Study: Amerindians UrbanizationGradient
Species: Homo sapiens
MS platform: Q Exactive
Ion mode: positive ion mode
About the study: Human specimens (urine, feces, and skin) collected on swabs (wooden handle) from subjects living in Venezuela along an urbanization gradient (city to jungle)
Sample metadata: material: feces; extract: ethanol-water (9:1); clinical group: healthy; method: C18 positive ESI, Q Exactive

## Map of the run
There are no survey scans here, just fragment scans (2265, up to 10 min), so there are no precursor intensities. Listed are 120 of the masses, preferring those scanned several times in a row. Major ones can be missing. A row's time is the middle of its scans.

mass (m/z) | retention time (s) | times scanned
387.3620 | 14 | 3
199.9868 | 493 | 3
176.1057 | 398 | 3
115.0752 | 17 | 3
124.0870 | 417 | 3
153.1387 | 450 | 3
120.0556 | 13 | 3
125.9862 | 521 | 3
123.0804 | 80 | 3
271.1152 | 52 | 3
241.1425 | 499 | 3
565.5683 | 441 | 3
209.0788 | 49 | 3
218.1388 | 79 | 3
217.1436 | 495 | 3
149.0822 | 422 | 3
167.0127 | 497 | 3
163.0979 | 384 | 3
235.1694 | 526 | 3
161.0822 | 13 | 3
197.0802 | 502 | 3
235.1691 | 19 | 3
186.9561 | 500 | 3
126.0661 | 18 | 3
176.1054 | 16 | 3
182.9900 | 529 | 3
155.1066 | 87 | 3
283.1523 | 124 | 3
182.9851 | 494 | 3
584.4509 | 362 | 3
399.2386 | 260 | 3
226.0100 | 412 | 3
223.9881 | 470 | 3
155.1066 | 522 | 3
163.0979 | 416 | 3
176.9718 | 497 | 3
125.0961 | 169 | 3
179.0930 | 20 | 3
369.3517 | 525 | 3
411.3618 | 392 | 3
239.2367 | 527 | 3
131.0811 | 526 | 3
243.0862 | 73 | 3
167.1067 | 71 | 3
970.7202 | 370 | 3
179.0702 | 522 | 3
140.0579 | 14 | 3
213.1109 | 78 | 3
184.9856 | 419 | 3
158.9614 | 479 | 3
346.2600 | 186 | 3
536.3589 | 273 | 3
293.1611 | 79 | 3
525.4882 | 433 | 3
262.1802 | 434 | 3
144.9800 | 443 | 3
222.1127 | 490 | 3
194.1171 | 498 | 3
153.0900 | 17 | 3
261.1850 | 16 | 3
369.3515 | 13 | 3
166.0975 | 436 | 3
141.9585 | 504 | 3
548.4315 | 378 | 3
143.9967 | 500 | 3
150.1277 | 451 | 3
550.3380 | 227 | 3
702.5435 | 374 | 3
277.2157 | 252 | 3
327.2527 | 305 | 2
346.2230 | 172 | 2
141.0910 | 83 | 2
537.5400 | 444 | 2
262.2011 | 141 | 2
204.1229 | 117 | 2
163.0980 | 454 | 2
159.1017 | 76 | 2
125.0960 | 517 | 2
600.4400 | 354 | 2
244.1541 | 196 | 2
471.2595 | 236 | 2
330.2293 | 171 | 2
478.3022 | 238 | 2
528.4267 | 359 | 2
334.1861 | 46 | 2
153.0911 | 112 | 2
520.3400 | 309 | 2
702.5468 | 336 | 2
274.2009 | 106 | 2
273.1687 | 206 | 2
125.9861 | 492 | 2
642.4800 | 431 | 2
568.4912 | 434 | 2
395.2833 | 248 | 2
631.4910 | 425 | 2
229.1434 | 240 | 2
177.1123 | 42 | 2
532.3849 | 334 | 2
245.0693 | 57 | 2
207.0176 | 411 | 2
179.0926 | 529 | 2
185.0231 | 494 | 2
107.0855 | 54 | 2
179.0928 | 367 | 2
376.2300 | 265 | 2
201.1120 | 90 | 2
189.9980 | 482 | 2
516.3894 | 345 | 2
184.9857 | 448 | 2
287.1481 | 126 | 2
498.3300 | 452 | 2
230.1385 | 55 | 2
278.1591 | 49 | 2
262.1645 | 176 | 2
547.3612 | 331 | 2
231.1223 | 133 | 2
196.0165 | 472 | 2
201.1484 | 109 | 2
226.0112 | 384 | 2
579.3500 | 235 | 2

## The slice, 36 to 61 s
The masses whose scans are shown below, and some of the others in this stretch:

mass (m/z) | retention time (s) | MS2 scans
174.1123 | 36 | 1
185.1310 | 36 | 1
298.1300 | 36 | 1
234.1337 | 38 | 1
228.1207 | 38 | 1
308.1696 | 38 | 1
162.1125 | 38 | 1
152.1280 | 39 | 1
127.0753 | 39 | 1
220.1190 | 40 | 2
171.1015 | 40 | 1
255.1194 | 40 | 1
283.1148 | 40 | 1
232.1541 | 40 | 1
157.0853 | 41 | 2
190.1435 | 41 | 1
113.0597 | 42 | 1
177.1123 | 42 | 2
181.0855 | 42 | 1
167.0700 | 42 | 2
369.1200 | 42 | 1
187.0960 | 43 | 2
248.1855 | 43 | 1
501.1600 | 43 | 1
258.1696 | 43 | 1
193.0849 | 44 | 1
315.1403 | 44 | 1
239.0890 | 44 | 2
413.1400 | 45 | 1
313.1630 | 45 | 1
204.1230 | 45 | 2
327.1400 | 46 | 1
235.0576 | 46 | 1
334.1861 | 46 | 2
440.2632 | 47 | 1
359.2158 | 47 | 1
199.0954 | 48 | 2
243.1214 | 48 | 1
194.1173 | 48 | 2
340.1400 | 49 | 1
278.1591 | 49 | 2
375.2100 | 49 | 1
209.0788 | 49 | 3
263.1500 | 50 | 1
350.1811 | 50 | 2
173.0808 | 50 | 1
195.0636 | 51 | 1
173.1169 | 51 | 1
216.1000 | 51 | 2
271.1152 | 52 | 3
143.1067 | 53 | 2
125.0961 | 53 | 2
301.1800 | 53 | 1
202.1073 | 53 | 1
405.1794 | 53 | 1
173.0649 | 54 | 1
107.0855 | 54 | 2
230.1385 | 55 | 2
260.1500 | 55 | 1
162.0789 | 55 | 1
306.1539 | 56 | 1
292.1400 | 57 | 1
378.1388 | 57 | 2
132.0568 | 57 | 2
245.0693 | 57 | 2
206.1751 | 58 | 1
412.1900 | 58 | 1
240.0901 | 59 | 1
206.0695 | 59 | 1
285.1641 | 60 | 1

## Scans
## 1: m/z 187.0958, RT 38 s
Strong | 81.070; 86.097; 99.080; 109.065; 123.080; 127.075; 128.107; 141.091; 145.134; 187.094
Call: Mass differences fit CH2O2 to 141.091, C2H4O2 to 127.075. Low-mass fragments fit 109.065 C7H9O+, 99.080 C6H11O+, 81.070 C6H9+.

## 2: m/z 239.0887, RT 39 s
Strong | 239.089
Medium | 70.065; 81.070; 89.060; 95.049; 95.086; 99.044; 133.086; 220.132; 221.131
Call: Low-mass fragments fit 99.044 C5H7O2+, 95.086 C7H11+, 95.049 C6H7O+, 89.060 C4H9O2+, 81.070 C6H9+, 70.065 C4H8N+. Commonly read as 89.060 (polyethylene glycol unit), 70.065 (proline immonium), though other structures fit.

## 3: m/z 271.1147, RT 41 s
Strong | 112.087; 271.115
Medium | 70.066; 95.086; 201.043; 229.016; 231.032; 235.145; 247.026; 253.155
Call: Tentative formulas, best first: C9H15N6O4+ 0.52. The first would be C9H14N6O4 as [M+H]+. If C9H15N6O4+: fragment formulas: 112.087 C5H10N3+, 70.066 C4H8N+.

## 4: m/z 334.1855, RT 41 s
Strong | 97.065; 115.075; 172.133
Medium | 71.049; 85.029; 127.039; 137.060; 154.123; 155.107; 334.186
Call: Best ion formula, uncertain: C15H28NO7+. Confidence 0.65.
Annotated peaks: 334.186 = precursor | 172.133 = C9H18NO2+ | 155.107 = C9H15O2+ | 154.123 = C9H16NO+ | 137.060 = C8H9O2+ | 127.039 = C6H7O3+ | 115.075 = C6H11O2+ | 97.065 = C6H9O+ | 85.029 = C4H5O2+ | 71.049 = C4H7O+

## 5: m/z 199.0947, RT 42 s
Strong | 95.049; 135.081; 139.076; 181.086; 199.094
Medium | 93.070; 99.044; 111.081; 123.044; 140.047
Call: Low-mass fragments fit 123.044 C7H7O2+, 111.081 C7H11O+, 99.044 C5H7O2+, 95.049 C6H7O+, 93.070 C7H9+.

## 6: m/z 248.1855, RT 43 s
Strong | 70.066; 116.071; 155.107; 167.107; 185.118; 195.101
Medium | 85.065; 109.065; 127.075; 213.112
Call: Best ion formula, uncertain: C12H26NO4+. This scan alone may not settle the call. Confidence 0.76.
Annotated peaks: 185.118 = C10H17O3+ | 167.107 = C10H15O2+ | 155.107 = C9H15O2+ | 127.075 = C7H11O2+ | 116.071 = C5H10NO2+ | 109.065 = C7H9O+ | 85.065 = C5H9O+ | 70.066 = C4H8N+

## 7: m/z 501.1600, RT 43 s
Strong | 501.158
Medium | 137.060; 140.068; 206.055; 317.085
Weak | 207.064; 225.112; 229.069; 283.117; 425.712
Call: [M+Na]+ of C20H30O13; a weak lead is Kelampayoside A, COc1cc(OC2OC(COC3OCC(O)(CO)C3O)C(O)C(O)C2O)cc(OC)c1OC or something close to it. Confidence 0.60.
Chance of each structure for C20H30O13 [M+Na]+: Kelampayoside A, COc1cc(OC2OC(COC3OCC(O)(CO)C3O)C(O)C(O)C2O)cc(OC)c1OC: 0.13 | COc1cc(OC2OC(COC3OCC(O)C(O)C3O)C(O)C(O)C2O)cc(OC)c1OC: 0.04 | none of these: 0.83
Annotated peaks: 501.158 = precursor | 317.085 = C11H18NaO9+ | 229.069 = C8H14NaO6+ | 225.112 = C12H17O4+ | 207.064 = C9H12NaO4+ | 206.055 = C9H11NaO4+• | 137.060 = C8H9O2+

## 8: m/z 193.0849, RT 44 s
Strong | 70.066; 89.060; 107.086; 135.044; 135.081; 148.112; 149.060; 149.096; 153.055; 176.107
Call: Mass differences fit CO2 to 149.096, C3H2O3 to 107.086. Low-mass fragments fit 153.055 C8H9O3+, 149.096 C10H13O+, 135.081 C9H11O+, 107.086 C8H11+, 89.060 C4H9O2+, 70.066 C4H8N+. Commonly read as 89.060 (polyethylene glycol unit), 70.066 (proline immonium), though other structures fit.

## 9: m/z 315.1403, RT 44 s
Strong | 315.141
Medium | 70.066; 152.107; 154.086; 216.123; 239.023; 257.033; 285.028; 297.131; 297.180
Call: Mass differences fit H2O to 297.131. Low-mass fragments fit 70.066 C4H8N+. Commonly read as 70.066 (proline immonium), though other structures fit.

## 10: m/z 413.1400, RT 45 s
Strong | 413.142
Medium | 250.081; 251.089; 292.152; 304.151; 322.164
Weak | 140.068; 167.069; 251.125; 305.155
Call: Mass differences fit C6H10O5 to 251.089.

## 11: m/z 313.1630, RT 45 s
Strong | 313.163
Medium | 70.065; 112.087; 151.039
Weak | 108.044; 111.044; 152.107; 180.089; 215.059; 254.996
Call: Low-mass fragments fit 152.107 C9H14NO+, 112.087 C5H10N3+, 108.044 C6H6NO+, 70.065 C4H8N+. Commonly read as 70.065 (proline immonium), though other structures fit.

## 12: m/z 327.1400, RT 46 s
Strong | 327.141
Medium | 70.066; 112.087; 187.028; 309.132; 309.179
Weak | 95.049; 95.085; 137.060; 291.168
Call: Low-mass fragments fit 112.087 C5H10N3+, 95.085 C7H11+, 70.066 C4H8N+. Commonly read as 70.066 (proline immonium), though other structures fit.

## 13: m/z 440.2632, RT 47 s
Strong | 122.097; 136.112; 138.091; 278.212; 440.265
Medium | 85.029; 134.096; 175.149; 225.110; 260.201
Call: Mass differences fit C6H10O5 to 278.212, C6H12O6 to 260.201. Low-mass fragments fit 138.091 C8H12NO+, 136.112 C9H14N+, 134.096 C9H12N+, 122.097 C8H12N+, 85.029 C4H5O2+. Tentative formulas, best first: C23H38NO7+ 0.35.

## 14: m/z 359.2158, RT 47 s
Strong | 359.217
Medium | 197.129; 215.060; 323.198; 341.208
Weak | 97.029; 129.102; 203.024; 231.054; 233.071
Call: Low-mass fragments fit 129.102 C6H13N2O+, 97.029 C5H5O2+.

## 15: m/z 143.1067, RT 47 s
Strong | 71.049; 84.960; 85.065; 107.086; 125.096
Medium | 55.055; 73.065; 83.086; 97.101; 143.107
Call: Likely formula C8H14O2 ([M+H]+, ion C8H15O2+). Confidence 0.88.
Annotated peaks: 143.107 = precursor | 107.086 = C8H11+ loss of 2 H2O | 97.101 = C7H13+ loss of CH2O2 | 85.065 = C5H9O+ loss of C3H6O | 83.086 = C6H11+ loss of C2H4O2 | 73.065 = C4H9O+ loss of C4H6O | 71.049 = C4H7O+ loss of C4H8O | 55.055 = C4H7+ loss of C4H8O2

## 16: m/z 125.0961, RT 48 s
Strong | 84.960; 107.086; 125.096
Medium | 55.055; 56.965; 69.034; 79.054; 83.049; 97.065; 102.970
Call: Best ion formula, uncertain: C8H13O+. May be an in-source fragment. Confidence 0.89.
Annotated peaks: 107.086 = C8H11+ loss of H2O | 97.065 = C6H9O+ loss of C2H4 | 83.049 = C5H7O+ loss of C3H6 | 79.054 = C6H7+ loss of C2H6O | 69.034 = C4H5O+ loss of C4H8 | 55.055 = C4H7+ loss of C4H6O

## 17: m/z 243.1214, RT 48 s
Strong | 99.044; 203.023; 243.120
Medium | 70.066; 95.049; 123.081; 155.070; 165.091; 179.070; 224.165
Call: Low-mass fragments fit 155.070 C8H11O3+, 99.044 C5H7O2+, 95.049 C6H7O+, 70.066 C4H8N+. Commonly read as 70.066 (proline immonium), though other structures fit.

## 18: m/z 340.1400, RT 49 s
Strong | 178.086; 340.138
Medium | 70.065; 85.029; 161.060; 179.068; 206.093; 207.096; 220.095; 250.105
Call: Mass differences fit C6H10O5 to 178.086. Low-mass fragments fit 85.029 C4H5O2+, 70.065 C4H8N+. Tentative formulas, best first: C16H22NO7+ 0.19.

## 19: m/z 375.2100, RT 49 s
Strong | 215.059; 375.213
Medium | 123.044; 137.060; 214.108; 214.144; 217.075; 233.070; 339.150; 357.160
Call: Low-mass fragments fit 123.044 C7H7O2+.

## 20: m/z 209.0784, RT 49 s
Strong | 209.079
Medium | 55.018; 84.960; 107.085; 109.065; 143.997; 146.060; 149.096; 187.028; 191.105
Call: Ion formula C9H14NaO4+; adduct and structure open. This ion alone may not settle the call.

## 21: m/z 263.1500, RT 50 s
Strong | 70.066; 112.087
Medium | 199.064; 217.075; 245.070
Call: Low-mass fragments fit 112.087 C5H10N3+, 70.066 C4H8N+. Commonly read as 70.066 (proline immonium), though other structures fit. Tentative formulas, best first: C13H19N4O2+ 0.10.

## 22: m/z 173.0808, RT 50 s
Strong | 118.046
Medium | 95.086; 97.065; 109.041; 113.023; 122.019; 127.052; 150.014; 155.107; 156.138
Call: Ion formula C8H13O4+; adduct and structure open. This scan alone may not settle the call. Some main peaks are unassigned, so the spectrum may be mixed.

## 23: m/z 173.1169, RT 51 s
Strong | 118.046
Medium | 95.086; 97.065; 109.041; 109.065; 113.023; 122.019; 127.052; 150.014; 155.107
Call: Likely formula C9H16O3 ([M+H]+, ion C9H17O3+). Some main peaks are unassigned, so the spectrum may be mixed.

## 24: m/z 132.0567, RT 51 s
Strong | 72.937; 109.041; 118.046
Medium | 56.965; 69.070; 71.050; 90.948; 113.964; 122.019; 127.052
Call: Low-mass fragments fit 71.050 C4H7O+, 69.070 C5H9+.

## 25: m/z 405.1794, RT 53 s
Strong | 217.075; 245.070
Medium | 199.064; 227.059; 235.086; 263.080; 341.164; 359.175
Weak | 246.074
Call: Tentative formulas, best first: C16H29N4O6S+ 0.12.

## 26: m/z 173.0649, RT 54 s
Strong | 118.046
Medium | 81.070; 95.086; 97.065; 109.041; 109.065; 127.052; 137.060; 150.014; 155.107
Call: Low-mass fragments fit 109.065 C7H9O+, 97.065 C6H9O+, 95.086 C7H11+, 81.070 C6H9+.

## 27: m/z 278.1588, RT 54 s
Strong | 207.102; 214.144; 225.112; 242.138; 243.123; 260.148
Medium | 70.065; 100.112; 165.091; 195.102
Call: Ion formula C12H24NO6+; adduct and structure open. Confidence 0.98.
Annotated peaks: 260.148 = C12H22NO5+ loss of H2O | 243.123 = C12H19O5+ loss of H2O + NH3 | 242.138 = C12H20NO4+ loss of 2 H2O | 225.112 = C12H17O4+ loss of 2 H2O + NH3 | 214.144 = C11H20NO3+ loss of CH2O2 + H2O | 207.102 = C12H15O3+ | 195.102 = C11H15O3+ | 165.091 = C10H13O2+ | 100.112 = C6H14N+ | 70.065 = C4H8N+

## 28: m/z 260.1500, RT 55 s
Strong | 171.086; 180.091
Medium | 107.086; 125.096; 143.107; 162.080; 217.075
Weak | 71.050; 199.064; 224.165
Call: Best ion formula, uncertain: C12H22NO5+. This scan alone may not settle the call. Some main peaks are unassigned, so the spectrum may be mixed.

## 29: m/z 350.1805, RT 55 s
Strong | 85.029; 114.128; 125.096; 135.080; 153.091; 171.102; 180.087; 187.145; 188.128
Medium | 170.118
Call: Ion formula C15H28NO8+; adduct and structure open. Confidence 0.98.
Annotated peaks: 188.128 = C9H18NO3+ | 180.087 = C6H14NO5+ | 171.102 = C9H15O3+ | 170.118 = C9H16NO2+ | 153.091 = C9H13O2+ | 135.080 = C9H11O+ | 114.128 = C7H16N+ | 85.029 = C4H5O2+

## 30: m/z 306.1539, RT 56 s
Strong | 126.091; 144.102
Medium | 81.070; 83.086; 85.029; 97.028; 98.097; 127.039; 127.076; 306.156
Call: Ion formula C13H24NO7+; adduct and structure open. Confidence 0.99.
Annotated peaks: 306.156 = precursor | 144.102 = C7H14NO2+ | 127.076 = C7H11O2+ | 127.039 = C6H7O3+ | 126.091 = C7H12NO+ | 98.097 = C6H12N+ | 97.028 = C5H5O2+ | 85.029 = C4H5O2+ | 83.086 = C6H11+ | 81.070 = C6H9+

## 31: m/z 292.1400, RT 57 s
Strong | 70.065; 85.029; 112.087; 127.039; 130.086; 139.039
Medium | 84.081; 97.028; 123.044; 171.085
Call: Likely formula C12H21NO7 ([M+H]+, ion C12H22NO7+). This scan alone may not settle the call. Confidence 0.76.
Annotated peaks: 139.039 = C7H7O3+ | 130.086 = C6H12NO2+ | 127.039 = C6H7O3+ | 123.044 = C7H7O2+ | 97.028 = C5H5O2+ | 85.029 = C4H5O2+ | 84.081 = C5H10N+ | 70.065 = C4H8N+

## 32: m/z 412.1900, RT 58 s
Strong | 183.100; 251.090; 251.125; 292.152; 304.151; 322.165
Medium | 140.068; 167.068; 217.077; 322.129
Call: No annotation.

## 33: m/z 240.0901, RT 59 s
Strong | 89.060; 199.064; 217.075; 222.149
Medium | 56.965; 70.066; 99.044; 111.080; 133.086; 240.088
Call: Low-mass fragments fit 89.060 C4H9O2+, 70.066 C4H8N+. Commonly read as 89.060 (polyethylene glycol unit), 70.066 (proline immonium), though other structures fit.

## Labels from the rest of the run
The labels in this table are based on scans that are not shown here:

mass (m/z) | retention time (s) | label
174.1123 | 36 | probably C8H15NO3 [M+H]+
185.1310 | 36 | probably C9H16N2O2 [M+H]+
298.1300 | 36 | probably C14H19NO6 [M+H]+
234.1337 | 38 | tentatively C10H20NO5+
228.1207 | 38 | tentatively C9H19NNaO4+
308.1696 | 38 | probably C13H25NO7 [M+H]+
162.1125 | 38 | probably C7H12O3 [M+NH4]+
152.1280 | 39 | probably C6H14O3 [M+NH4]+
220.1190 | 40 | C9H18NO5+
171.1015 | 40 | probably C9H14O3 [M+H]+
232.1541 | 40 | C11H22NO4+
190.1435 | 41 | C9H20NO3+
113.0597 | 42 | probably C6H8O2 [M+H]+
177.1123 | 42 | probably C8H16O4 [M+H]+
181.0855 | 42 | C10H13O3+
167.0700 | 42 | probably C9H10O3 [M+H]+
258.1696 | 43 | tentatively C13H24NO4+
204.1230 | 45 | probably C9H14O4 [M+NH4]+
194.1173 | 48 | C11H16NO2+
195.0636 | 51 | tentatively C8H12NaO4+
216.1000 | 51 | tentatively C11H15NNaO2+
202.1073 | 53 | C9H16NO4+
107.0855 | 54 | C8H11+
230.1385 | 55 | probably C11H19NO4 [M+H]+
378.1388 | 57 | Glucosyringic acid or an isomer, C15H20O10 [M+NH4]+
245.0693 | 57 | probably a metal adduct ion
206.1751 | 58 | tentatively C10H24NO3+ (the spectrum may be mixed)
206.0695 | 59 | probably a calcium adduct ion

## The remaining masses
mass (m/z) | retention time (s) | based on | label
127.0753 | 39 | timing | probably [M+H-H2O]+ of the molecule that gives 162.1125 (C7H12O3)
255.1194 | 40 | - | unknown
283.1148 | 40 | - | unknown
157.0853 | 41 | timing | probably [M+H-NH3]+ of the molecule that gives 174.1123 (C8H15NO3)
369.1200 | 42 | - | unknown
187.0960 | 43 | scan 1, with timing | probably [M+H]+ of the molecule that gives 204.1230 (C9H14O4)
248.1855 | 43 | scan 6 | tentatively C12H26NO4+
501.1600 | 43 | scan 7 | tentatively Kelampayoside A or an isomer, C20H30O13 [M+Na]+
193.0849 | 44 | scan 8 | unknown
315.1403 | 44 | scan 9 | unknown
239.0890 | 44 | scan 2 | unknown
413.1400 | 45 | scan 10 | unknown
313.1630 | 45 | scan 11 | unknown
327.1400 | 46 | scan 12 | unknown
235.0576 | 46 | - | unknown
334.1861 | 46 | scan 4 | tentatively C15H28NO7+
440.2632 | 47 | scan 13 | unknown
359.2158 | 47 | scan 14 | unknown
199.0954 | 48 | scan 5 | unknown
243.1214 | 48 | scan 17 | unknown
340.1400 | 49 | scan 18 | unknown
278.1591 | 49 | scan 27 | C12H24NO6+
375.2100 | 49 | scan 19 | unknown
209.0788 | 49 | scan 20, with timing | probably [M+Na]+ of the molecule that gives 204.1230 (C9H14O4)
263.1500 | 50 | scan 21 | unknown
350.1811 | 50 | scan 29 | C15H28NO8+
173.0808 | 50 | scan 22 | probably C8H13O4+ (the spectrum may be mixed)
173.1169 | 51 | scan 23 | probably C9H16O3 [M+H]+ (the spectrum may be mixed)
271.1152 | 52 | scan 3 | unknown
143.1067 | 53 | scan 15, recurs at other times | probably C8H14O2 [M+H]+ (perhaps background, or a peak's tail)
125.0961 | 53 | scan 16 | tentatively C8H13O+
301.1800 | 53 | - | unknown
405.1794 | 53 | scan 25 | unknown
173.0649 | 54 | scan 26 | unknown
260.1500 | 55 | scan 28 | tentatively C12H22NO5+ (the spectrum may be mixed)
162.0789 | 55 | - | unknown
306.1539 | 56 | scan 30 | C13H24NO7+
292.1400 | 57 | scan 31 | probably C12H21NO7 [M+H]+
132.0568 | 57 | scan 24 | unknown
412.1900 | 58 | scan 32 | unknown
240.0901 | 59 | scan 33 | unknown
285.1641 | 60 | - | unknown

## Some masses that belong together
- At 36 s, 2 masses probably come from one molecule, C8H15NO3: 174.1123 [M+H]+ and 157.0853 [M+H-NH3]+.
- At 38 s, 2 masses probably come from one molecule, C7H12O3: 162.1125 [M+NH4]+ and 127.0753 [M+H-H2O]+.
- At 45 s, 3 masses probably come from one molecule, C9H14O4: 204.1230 [M+NH4]+, 187.0960 [M+H]+ and 209.0788 [M+Na]+.